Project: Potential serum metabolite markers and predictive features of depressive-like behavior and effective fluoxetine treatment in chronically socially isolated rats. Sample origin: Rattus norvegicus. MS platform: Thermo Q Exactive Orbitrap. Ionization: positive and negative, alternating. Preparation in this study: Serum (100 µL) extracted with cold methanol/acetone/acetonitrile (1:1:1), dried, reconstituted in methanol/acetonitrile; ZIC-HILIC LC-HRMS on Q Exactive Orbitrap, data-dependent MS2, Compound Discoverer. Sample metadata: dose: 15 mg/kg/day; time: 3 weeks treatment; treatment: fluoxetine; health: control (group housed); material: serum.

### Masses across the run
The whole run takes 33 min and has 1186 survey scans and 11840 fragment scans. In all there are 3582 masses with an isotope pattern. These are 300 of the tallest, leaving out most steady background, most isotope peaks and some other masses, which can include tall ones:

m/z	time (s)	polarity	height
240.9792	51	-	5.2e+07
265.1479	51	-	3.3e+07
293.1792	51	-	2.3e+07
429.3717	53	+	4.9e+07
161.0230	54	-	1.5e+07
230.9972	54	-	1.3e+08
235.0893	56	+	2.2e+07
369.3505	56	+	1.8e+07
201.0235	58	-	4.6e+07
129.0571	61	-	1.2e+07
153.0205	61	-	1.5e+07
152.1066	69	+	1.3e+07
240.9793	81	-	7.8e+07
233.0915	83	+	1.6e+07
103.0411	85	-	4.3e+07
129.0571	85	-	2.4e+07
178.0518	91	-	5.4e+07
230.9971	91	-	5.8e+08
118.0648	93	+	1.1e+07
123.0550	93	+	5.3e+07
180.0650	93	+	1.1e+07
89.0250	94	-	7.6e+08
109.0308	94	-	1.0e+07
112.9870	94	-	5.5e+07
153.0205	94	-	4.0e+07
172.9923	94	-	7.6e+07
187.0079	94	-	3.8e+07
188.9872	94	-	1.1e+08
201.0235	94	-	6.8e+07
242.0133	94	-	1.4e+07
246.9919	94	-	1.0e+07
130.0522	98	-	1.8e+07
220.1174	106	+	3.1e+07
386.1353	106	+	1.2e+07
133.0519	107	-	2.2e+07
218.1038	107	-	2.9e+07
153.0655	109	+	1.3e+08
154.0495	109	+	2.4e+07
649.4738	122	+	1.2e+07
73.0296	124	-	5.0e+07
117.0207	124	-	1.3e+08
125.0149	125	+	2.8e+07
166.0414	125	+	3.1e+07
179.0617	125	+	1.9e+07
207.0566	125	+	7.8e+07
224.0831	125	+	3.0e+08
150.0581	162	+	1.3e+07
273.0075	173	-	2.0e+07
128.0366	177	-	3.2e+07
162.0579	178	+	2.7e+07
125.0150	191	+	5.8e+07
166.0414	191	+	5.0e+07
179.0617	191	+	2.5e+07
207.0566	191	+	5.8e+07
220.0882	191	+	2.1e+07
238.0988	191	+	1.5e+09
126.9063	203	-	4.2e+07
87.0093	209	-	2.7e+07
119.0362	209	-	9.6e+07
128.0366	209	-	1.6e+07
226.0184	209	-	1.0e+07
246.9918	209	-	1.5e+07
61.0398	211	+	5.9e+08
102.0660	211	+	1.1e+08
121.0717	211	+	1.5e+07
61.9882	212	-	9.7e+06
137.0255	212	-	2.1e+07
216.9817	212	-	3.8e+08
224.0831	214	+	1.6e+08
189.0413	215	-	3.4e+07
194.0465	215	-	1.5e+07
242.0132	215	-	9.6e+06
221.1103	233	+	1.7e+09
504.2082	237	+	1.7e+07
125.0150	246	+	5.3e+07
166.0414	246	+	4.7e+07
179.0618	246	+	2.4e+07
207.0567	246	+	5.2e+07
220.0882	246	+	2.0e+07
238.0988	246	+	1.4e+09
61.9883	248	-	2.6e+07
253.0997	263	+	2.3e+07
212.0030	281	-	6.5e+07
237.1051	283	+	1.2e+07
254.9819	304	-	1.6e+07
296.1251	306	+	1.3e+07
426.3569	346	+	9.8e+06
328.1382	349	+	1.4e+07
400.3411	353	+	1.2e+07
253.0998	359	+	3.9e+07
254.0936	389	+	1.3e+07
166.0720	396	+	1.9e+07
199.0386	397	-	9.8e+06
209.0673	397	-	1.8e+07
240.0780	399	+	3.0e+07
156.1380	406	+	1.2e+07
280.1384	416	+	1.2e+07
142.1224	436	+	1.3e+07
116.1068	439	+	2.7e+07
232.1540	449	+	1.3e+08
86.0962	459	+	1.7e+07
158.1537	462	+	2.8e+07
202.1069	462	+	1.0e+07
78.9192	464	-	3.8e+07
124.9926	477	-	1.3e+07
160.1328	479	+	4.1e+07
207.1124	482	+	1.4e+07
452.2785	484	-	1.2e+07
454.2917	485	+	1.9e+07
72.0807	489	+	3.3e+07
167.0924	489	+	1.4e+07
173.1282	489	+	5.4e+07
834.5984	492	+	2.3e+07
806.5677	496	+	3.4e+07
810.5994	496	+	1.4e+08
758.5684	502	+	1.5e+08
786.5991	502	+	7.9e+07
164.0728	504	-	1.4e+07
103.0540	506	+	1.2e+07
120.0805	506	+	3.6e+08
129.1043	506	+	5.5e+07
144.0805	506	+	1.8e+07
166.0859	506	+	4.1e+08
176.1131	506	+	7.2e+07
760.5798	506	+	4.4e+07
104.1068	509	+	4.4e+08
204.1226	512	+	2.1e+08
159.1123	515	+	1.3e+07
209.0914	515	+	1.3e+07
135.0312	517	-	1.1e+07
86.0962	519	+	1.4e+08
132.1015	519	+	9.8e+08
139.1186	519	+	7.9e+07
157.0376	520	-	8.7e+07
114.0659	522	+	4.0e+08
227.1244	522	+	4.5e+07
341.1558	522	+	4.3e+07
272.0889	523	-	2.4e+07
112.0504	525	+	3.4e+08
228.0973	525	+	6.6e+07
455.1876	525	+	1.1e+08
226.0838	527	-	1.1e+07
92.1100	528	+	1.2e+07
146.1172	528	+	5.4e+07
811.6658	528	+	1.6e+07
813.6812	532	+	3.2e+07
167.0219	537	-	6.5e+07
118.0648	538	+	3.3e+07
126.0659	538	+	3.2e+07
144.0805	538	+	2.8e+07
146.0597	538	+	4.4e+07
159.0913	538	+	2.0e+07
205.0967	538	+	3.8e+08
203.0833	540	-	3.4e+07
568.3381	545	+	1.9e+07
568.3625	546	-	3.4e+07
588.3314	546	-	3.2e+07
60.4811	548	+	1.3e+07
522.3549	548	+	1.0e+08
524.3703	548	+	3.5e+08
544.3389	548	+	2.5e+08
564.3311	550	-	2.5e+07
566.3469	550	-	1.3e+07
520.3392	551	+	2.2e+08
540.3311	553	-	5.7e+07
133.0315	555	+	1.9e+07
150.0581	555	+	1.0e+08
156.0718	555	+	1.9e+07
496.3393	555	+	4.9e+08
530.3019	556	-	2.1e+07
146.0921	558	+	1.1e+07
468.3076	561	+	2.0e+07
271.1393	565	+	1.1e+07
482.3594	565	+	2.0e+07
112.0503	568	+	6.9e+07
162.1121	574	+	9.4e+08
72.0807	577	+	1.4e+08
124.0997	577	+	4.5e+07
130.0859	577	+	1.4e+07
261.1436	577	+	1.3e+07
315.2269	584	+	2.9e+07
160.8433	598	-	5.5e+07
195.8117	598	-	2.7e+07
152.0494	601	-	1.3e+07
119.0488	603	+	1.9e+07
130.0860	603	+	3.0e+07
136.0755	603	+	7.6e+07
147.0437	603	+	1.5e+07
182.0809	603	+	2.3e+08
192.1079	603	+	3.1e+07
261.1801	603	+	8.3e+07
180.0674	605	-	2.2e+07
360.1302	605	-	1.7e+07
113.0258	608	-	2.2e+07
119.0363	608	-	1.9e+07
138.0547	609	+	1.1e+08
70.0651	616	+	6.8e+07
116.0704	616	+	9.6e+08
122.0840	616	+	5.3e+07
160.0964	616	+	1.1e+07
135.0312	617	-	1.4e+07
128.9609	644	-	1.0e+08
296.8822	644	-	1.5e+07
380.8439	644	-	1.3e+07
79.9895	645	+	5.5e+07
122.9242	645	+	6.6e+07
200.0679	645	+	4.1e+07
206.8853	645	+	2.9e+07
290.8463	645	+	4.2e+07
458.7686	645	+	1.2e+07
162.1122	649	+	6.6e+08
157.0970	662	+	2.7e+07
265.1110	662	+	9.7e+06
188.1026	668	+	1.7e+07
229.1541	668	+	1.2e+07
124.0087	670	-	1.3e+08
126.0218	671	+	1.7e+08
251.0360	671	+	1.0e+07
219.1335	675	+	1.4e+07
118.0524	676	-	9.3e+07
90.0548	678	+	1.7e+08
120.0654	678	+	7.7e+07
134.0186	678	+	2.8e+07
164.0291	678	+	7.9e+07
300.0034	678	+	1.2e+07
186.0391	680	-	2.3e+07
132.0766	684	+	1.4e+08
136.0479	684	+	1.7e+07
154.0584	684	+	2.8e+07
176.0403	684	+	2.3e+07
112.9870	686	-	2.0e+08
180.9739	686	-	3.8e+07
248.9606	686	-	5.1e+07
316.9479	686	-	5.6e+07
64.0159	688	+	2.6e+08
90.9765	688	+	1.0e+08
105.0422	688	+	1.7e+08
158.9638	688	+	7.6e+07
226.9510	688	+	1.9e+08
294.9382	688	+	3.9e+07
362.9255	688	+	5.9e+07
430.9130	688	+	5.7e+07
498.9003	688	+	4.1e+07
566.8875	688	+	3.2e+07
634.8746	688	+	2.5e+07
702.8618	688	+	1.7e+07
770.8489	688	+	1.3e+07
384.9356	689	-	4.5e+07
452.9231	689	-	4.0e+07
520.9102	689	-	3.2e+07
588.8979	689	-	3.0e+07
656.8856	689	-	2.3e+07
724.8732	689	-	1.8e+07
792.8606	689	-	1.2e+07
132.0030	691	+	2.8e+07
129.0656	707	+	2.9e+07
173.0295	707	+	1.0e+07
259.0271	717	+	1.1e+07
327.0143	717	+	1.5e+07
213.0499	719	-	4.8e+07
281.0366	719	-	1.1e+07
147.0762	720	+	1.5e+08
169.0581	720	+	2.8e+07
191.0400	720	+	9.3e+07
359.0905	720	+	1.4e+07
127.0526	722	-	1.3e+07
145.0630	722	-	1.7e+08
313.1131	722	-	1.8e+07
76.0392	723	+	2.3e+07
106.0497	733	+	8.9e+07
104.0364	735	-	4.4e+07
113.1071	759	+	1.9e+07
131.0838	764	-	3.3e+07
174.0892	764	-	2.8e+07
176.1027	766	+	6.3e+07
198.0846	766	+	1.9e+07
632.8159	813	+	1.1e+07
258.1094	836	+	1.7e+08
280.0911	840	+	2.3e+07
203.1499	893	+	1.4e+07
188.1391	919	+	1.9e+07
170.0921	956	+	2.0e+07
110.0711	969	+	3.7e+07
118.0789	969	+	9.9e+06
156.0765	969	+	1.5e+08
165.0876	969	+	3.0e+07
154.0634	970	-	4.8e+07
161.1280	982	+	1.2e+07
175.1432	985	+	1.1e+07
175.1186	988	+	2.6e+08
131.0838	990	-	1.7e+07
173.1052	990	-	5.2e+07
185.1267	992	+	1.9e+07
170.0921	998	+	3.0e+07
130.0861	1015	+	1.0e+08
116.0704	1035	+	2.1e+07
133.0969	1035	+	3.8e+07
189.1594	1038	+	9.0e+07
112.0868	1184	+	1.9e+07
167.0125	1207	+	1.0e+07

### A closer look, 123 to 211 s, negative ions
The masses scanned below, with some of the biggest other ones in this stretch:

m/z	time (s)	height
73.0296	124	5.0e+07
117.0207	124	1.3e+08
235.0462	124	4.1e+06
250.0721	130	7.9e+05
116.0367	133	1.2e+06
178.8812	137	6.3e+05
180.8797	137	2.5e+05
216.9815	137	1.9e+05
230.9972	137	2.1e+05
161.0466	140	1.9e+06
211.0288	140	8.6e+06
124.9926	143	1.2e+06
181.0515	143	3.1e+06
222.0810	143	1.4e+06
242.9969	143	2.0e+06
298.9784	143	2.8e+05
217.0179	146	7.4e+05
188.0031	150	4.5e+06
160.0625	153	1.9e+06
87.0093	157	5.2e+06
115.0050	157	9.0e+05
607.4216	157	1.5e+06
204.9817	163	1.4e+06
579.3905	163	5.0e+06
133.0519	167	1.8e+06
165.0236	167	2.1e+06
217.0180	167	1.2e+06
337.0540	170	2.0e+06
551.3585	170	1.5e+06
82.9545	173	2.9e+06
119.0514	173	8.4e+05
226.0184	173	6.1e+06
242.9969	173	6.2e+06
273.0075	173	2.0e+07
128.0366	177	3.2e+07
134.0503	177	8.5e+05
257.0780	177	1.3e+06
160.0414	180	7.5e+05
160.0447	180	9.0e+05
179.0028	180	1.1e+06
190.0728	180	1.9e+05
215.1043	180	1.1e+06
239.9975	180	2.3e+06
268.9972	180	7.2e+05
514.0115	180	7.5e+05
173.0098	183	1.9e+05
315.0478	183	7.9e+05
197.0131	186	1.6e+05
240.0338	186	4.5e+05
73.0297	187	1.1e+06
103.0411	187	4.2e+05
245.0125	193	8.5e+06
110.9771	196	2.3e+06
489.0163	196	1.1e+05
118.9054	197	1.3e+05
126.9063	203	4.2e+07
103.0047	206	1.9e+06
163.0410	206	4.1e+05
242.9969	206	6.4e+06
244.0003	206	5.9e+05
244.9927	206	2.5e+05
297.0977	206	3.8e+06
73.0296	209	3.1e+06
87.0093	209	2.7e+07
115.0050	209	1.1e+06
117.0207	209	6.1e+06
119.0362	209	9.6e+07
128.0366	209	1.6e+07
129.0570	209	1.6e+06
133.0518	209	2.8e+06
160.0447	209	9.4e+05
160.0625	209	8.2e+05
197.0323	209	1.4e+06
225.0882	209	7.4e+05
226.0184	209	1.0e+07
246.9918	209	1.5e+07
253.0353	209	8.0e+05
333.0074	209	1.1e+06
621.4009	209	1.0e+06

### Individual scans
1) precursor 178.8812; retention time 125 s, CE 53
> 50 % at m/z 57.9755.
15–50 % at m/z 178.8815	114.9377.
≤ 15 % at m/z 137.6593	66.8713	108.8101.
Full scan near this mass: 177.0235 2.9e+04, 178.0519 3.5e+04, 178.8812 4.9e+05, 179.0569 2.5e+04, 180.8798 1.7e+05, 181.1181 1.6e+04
Likely inorganic or metal-containing ion. A better scan would help confirm this.

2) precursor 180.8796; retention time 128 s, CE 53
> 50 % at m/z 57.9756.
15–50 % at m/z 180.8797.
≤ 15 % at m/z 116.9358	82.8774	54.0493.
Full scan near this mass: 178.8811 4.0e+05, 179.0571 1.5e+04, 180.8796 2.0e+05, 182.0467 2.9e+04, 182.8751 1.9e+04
Likely inorganic or metal-containing ion.

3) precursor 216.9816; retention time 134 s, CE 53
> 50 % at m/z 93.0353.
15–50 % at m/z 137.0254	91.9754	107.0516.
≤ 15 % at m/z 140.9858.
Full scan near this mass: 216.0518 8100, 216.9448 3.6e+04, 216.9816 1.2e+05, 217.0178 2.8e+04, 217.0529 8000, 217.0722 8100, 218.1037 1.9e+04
Ion formula probably C7H5O6S-. A better scan would help confirm this.
Peak formulas, by exact mass:
- 137.0254 C7H5O3- (SO3 lost)
- 93.0353 C6H5O- (CO5S lost)

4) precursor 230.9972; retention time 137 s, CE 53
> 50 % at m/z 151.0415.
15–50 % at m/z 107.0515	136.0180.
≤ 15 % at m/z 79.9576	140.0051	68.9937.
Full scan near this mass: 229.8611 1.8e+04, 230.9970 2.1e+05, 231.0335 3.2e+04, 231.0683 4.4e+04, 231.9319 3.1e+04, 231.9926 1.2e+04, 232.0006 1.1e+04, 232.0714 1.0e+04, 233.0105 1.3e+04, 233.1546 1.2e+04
Ion formula probably C8H7O6S-. A better scan would help confirm this.
Structure candidates for C8H8O6S [M-H]-, most likely first:
- methyl-4-hydroxybenzoate O-sulfate, COC(=O)c1ccc(OS(=O)(=O)O)cc1, p=0.28
- Vanillin-4-sulfate, COc1cc(C=O)ccc1OS(=O)(=O)O, p=0.03
- other, p=0.69
Peak formulas, by exact mass:
- 151.0415 C8H7O3- (SO3 lost)
- 107.0515 C7H7O- (CO5S lost)

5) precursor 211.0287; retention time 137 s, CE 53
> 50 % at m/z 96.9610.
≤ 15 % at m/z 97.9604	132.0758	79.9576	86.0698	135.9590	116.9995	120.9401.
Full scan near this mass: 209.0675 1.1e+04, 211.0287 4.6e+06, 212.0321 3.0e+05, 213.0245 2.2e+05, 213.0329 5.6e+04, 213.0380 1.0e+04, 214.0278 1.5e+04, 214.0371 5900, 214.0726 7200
Likely inorganic or metal-containing ion.

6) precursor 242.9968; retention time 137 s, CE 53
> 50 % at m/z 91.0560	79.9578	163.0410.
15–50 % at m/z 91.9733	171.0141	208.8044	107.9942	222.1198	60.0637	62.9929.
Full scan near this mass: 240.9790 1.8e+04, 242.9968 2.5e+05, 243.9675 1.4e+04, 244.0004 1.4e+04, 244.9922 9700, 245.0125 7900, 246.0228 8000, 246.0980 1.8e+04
C9H7O6S-; most likely C9H8O6S as [M-H]-. No structure assigned. A better scan would help confirm this.
Structure candidates for C9H8O6S [M-H]-, most likely first:
- 3-phenyl-2-sulfooxyprop-2-enoic acid, O=C(O)C(=Cc1ccccc1)OS(=O)(=O)O, p=0.26
- 2-oxo-3-phenyl-3-sulfopropanoic acid, O=C(O)C(=O)C(c1ccccc1)S(=O)(=O)O, p=0.05
- O=C(O)C(=O)Cc1ccc(S(=O)(=O)O)cc1 (in silico), p=0.04
- other, p=0.65
Peak formulas, by exact mass:
- 163.0410 C9H7O3- (SO3 lost)
- 91.0560 C7H7- (C2O6S lost)

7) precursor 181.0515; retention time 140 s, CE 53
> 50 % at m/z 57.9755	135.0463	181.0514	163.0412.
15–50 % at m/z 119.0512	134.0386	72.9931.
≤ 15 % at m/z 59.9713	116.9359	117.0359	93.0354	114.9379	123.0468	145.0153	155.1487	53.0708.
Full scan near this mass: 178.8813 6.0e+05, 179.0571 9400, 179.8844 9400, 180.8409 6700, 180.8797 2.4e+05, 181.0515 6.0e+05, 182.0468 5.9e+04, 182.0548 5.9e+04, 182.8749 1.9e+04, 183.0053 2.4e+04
Precursor loses H2O to 163.0412, CH2O2 to 135.0463. No confident formula. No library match.

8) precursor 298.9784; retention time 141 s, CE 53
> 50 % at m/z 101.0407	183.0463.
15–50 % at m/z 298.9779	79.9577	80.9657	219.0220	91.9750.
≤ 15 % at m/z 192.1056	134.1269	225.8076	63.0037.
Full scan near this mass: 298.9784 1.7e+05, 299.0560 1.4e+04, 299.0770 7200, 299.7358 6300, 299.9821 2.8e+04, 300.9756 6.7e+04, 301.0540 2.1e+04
Ion formula probably C12H8ClO5S-.
Peak formulas, by exact mass:
- 298.9779 precursor
- 219.0220 C12H8ClO2- (SO3 lost)
- 183.0463 C12H7O2- (HClO3S lost)
- 101.0407 C8H5- (C4H3ClO5S lost)
- 80.9657 HO3S-

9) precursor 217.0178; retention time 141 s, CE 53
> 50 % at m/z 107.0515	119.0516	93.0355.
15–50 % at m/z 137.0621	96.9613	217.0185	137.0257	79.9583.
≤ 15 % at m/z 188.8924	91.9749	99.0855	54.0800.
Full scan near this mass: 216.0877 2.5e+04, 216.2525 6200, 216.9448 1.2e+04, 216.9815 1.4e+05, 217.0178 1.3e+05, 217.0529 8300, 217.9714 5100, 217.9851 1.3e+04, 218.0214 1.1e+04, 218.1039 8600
Ion formula probably C8H9O5S-. Class: Organic sulfuric acids and derivatives. A better scan would help confirm this. The spectrum may be mixed.
Peak formulas, by exact mass:
- 217.0185 precursor
- 137.0621 C8H9O2- (SO3 lost)
- 137.0257 C7H5O3- (CH4O2S lost)
- 107.0515 C7H7O- (CH2O4S lost)
- 96.9613 HO4S- (C8H8O lost)
- 93.0355 C6H5O- (C2H4O4S lost)

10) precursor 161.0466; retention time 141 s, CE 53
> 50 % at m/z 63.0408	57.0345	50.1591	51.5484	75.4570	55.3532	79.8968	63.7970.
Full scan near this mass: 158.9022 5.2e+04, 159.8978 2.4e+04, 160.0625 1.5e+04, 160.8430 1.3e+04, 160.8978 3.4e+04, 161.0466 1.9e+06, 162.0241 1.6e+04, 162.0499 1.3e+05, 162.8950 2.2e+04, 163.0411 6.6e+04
Ion formula probably C7H5N4O-. Much of the strong signal is not assigned to this ion.

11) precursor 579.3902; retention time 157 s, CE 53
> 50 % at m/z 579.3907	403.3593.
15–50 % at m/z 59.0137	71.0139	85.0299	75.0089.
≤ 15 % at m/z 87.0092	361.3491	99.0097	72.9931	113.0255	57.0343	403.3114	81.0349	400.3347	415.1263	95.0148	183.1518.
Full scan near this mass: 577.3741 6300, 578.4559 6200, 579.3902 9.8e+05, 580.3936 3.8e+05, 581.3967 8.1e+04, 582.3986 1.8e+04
C33H55O8-; most likely C33H56O8 as [M-H]-. No structure assigned.
Structure candidates for C33H56O8 [M-H]-, most likely first:
- CCCCCCCCCCCCCCCCCCCCCc1cc(O)cc(OC2OC(C(=O)O)C(O)C(O)C2O)c1 (in silico), p=0.19
- other, p=0.81
Peak formulas, by exact mass:
- 579.3907 precursor
- 403.3593 C27H47O2- (C6H8O6 lost)
- 361.3491 C25H45O-
- 113.0255 C5H5O3-
- 99.0097 C4H3O3-
- 95.0148 C5H3O2-
- 87.0092 C3H3O3-
- 85.0299 C4H5O2-
- 81.0349 C5H5O-
- 75.0089 C2H3O3-
- 72.9931 C2HO3-
- 71.0139 C3H3O2-
- 59.0137 C2H3O2-
- 57.0343 C3H5O-

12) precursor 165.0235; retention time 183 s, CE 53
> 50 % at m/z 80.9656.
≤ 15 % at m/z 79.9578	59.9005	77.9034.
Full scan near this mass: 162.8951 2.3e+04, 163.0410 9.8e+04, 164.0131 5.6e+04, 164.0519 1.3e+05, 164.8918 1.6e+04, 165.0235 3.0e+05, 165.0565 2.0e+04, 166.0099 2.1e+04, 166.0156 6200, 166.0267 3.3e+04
Likely inorganic or metal-containing ion.

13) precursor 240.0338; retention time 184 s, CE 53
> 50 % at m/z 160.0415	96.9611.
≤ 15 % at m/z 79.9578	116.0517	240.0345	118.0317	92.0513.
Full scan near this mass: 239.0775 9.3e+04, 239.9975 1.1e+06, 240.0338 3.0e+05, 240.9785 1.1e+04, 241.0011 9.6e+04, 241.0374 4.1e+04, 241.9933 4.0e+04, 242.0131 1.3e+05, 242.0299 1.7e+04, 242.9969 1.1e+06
Ion formula probably C10H10NO4S-. A better scan would help confirm this. The spectrum may be mixed.
Peak formulas, by exact mass:
- 240.0345 precursor
- 160.0415 C9H6NO2- (CH4O2S lost)
- 116.0517 C8H6N- (C2H4O4S lost)
- 96.9611 HO4S- (C10H9N lost)
- 92.0513 C6H6N- (C4H4O4S lost)

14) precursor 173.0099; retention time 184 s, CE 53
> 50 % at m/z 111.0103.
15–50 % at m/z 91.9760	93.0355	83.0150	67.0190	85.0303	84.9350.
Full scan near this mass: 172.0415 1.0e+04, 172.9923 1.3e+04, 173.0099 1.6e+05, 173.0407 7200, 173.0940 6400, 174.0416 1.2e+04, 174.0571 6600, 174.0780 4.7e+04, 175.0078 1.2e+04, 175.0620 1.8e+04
No confident formula. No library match.

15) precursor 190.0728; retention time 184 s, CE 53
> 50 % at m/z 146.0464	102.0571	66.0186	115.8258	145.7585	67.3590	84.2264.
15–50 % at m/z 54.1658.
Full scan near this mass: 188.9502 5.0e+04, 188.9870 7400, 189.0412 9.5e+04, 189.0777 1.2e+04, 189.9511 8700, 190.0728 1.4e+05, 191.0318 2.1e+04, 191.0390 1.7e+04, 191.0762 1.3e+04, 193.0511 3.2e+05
Ion formula probably C8H8N5O-. A better scan would help confirm this. Much of the strong signal is not assigned to this ion.

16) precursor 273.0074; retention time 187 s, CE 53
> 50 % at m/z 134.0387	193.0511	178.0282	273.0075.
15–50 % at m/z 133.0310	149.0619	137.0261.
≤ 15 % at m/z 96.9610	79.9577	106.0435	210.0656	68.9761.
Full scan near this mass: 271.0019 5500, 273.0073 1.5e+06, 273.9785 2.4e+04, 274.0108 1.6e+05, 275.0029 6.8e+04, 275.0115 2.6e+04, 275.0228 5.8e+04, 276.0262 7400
[M-H]- of C10H10O7S; best candidate, uncertain: ferulic acid 4-sulfate, COc1cc(C=CC(=O)O)ccc1OS(=O)(=O)O.
Structure candidates for C10H10O7S [M-H]-, most likely first:
- ferulic acid 4-sulfate, COc1cc(C=CC(=O)O)ccc1OS(=O)(=O)O, p=0.56
- Isoferulic acid 3-sulfate, COc1ccc(C=CC(=O)O)cc1OS(=O)(=O)O, p=0.09
- other, p=0.35
Peak formulas, by exact mass:
- 273.0075 precursor
- 193.0511 C10H9O4- (SO3 lost)
- 178.0282 C9H6O4-•
- 149.0619 C9H9O2- (CO5S lost)
- 134.0387 C8H6O2-•
- 96.9610 HO4S- (C10H8O3 lost)

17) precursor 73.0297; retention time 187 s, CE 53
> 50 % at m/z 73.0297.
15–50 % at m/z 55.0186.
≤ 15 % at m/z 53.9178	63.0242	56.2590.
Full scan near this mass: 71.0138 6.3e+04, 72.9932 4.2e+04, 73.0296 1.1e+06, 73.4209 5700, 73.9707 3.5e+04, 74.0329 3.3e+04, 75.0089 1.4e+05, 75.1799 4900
Ion formula probably C3H5O2-.
Structure candidates for C3H6O2 [M-H]-, most likely first:
- propionate, CCC(=O)O, p=0.41
- other, p=0.59
Peak formulas, by exact mass:
- 73.0297 precursor
- 55.0186 C3H3O- (H2O lost)

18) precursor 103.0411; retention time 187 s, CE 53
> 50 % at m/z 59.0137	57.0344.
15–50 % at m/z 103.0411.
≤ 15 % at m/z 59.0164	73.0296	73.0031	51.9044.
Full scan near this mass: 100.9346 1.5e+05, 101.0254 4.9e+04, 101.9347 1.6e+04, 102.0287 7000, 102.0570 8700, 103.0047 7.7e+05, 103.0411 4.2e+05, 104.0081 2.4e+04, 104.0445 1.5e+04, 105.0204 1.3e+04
No confident formula. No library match. The spectrum may be mixed.

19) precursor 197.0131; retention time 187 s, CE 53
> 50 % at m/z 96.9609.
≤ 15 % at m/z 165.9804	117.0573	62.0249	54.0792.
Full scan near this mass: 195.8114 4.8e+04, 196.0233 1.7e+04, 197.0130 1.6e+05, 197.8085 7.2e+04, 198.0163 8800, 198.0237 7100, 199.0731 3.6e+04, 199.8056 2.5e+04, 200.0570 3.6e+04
Likely inorganic or metal-containing ion. A better scan would help confirm this.

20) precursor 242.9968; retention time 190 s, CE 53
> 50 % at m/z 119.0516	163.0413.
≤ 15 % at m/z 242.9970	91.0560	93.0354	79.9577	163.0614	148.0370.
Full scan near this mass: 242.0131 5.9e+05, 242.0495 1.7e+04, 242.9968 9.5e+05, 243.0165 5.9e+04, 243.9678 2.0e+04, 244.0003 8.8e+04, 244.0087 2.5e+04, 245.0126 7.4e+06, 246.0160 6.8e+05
C9H7O6S-; most likely C9H8O6S as [M-H]-. No structure assigned.

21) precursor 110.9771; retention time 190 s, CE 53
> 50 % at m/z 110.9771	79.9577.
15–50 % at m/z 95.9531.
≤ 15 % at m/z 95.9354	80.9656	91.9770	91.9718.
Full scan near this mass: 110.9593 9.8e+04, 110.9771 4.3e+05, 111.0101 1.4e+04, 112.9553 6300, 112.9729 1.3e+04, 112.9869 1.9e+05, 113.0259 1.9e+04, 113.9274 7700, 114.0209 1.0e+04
Likely inorganic or metal-containing ion.

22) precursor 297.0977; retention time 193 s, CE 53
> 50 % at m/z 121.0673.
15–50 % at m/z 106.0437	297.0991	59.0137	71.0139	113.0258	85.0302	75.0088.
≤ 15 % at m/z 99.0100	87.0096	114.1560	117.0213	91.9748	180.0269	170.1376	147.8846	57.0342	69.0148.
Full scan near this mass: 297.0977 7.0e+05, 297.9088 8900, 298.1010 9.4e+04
C14H17O7-; most likely C14H18O7 as [M-H]-. No structure assigned. Class: Organooxygen compounds.
Structure candidates for C14H18O7 [M-H]-, most likely first:
- 4-ethylphenol glucuronide, CCc1ccc(OC2OC(C(=O)O)C(O)C(O)C2O)cc1, p=0.17
- 6-(3-ethylphenoxy)-3,4,5-trihydroxyoxane-2-carboxylic acid, CCc1cccc(OC2OC(C(=O)O)C(O)C(O)C2O)c1, p=0.05
- CCc1ccccc1OC1OC(C(=O)O)C(O)C(O)C1O (in silico), p=0.03
- other, p=0.75
Peak formulas, by exact mass:
- 297.0991 precursor
- 106.0437 C7H6O-•
- 99.0100 C4H3O3- (C10H14O4 lost)
- 87.0096 C3H3O3-
- 85.0302 C4H5O2-
- 75.0088 C2H3O3-
- 71.0139 C3H3O2-
- 59.0137 C2H3O2-
- 57.0342 C3H5O-

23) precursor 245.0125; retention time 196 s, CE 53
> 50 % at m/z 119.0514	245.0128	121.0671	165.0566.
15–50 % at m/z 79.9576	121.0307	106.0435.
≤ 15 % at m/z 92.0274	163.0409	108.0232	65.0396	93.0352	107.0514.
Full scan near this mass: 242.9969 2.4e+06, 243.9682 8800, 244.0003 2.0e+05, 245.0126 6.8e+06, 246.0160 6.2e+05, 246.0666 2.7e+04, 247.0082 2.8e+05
[M-H]- of C9H10O6S, probably 3-(3-Hydroxyphenyl)propionic acid sulfate, O=C(O)CCc1cccc(OS(=O)(=O)O)c1.
Structure candidates for C9H10O6S [M-H]-, most likely first:
- 3-(3-Hydroxyphenyl)propionic acid sulfate, O=C(O)CCc1cccc(OS(=O)(=O)O)c1, p=0.83
- other, p=0.17
Peak formulas, by exact mass:
- 245.0128 precursor
- 165.0566 C9H9O3- (SO3 lost)
- 121.0671 C8H9O- (CO5S lost)
- 121.0307 C7H5O2- (C2H4O4S lost)
- 119.0514 C8H7O- (CH2O5S lost)
- 106.0435 C7H6O-•

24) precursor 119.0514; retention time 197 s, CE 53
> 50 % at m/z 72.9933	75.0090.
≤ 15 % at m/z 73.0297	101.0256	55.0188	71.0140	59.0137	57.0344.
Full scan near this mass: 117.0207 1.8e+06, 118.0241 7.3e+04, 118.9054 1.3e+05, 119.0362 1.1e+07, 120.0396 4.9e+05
No confident formula. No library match. The spectrum may be mixed.

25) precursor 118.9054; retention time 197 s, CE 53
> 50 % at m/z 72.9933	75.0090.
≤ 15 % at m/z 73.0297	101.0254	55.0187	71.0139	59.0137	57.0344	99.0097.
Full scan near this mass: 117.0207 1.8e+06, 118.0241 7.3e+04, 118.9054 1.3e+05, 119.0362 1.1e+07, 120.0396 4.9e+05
No confident formula. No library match. The spectrum may be mixed.

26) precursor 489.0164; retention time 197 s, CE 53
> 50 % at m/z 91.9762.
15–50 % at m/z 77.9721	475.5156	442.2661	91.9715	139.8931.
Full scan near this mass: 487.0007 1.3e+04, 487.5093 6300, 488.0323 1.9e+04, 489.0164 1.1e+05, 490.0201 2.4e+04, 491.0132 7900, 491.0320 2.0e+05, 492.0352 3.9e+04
Likely inorganic or metal-containing ion.

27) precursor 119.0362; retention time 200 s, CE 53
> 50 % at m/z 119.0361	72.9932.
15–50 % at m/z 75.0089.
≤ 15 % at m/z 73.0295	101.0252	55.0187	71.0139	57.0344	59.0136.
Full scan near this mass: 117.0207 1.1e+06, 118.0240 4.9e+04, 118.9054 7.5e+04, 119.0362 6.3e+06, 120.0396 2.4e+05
No confident formula. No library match.

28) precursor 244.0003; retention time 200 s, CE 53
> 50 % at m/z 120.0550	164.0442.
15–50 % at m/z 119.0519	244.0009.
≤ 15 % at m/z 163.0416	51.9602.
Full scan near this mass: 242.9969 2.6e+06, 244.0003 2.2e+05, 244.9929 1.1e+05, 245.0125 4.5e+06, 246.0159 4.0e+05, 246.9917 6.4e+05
Ion formula probably C9H7O6S-. What was isolated is the M+1 isotope of that ion.

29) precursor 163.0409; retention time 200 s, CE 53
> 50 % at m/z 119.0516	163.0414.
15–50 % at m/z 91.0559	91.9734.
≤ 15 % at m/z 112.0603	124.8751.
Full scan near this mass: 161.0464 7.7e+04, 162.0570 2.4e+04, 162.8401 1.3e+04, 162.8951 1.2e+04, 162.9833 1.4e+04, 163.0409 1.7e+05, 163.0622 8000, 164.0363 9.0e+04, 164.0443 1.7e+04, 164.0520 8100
Precursor loses CO2 to 119.0516. No confident formula. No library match.

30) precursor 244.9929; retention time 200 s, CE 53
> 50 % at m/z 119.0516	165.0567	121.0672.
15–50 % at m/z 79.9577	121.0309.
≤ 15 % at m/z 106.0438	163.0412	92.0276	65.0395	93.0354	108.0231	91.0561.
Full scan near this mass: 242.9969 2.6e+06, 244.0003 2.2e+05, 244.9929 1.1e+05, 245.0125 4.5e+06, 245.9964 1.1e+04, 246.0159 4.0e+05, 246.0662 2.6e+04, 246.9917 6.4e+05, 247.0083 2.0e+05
C9H7O6S-; most likely C9H8O6S as [M-H]-. No structure assigned. What was isolated is the M+2 isotope of that ion. The spectrum may be mixed.

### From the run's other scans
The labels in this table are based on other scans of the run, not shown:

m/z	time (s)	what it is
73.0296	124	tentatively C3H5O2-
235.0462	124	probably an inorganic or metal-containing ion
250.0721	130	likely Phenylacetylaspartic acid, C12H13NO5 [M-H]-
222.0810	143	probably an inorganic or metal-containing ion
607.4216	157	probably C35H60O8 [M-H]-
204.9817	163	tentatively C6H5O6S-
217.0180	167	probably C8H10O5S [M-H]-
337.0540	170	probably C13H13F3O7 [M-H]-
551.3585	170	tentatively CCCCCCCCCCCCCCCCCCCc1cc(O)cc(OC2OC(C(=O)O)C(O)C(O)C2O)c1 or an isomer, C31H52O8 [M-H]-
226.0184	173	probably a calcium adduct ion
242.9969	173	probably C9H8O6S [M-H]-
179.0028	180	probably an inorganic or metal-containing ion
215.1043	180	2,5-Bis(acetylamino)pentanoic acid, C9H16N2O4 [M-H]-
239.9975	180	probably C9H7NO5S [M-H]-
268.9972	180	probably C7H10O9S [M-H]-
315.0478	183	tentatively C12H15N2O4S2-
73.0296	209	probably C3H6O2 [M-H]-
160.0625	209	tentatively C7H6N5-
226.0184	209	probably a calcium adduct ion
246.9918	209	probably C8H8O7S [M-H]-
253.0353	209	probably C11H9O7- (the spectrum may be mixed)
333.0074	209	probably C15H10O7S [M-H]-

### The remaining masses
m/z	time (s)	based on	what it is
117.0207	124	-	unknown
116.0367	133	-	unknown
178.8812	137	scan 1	probably an inorganic or metal-containing ion
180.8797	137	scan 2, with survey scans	probably an isotope peak of 178.8812
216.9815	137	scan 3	tentatively C7H5O6S-
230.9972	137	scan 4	tentatively C8H7O6S-
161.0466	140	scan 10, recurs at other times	tentatively C7H5N4O- (the spectrum may be mixed) (perhaps background, or a peak's tail)
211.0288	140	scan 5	probably an inorganic or metal-containing ion
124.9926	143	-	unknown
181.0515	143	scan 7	unknown
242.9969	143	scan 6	probably C9H8O6S [M-H]-
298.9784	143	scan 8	tentatively C12H8ClO5S-
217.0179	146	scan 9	tentatively C8H9O5S- (the spectrum may be mixed)
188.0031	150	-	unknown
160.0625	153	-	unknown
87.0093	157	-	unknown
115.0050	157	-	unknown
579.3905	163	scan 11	probably C33H56O8 [M-H]-
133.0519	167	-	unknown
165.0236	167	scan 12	probably an inorganic or metal-containing ion
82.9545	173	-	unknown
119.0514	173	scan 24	unknown
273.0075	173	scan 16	tentatively ferulic acid 4-sulfate, C10H10O7S [M-H]-
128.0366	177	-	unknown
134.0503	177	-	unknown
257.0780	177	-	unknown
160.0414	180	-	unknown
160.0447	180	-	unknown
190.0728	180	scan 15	tentatively C8H8N5O- (the spectrum may be mixed)
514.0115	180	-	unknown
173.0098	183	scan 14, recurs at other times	unknown (perhaps background, or a peak's tail)
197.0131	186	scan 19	probably an inorganic or metal-containing ion
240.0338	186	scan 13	tentatively C10H10NO4S- (the spectrum may be mixed)
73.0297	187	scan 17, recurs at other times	tentatively C3H5O2- (perhaps background, or a peak's tail)
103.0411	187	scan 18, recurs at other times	unknown (perhaps background, or a peak's tail)
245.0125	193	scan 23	likely 3-(3-Hydroxyphenyl)propionic acid sulfate, C9H10O6S [M-H]-
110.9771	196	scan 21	probably an inorganic or metal-containing ion
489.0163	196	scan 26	probably an inorganic or metal-containing ion
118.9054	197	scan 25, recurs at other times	unknown (perhaps background, or a peak's tail)
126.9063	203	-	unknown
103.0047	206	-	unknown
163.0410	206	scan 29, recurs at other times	unknown (perhaps background, or a peak's tail)
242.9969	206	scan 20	probably C9H8O6S [M-H]-
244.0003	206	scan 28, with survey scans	probably an isotope peak of 242.9969
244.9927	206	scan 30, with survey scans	probably an isotope peak of 242.9969
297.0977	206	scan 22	probably C14H18O7 [M-H]-
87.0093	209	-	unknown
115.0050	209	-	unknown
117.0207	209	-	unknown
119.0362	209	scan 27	unknown
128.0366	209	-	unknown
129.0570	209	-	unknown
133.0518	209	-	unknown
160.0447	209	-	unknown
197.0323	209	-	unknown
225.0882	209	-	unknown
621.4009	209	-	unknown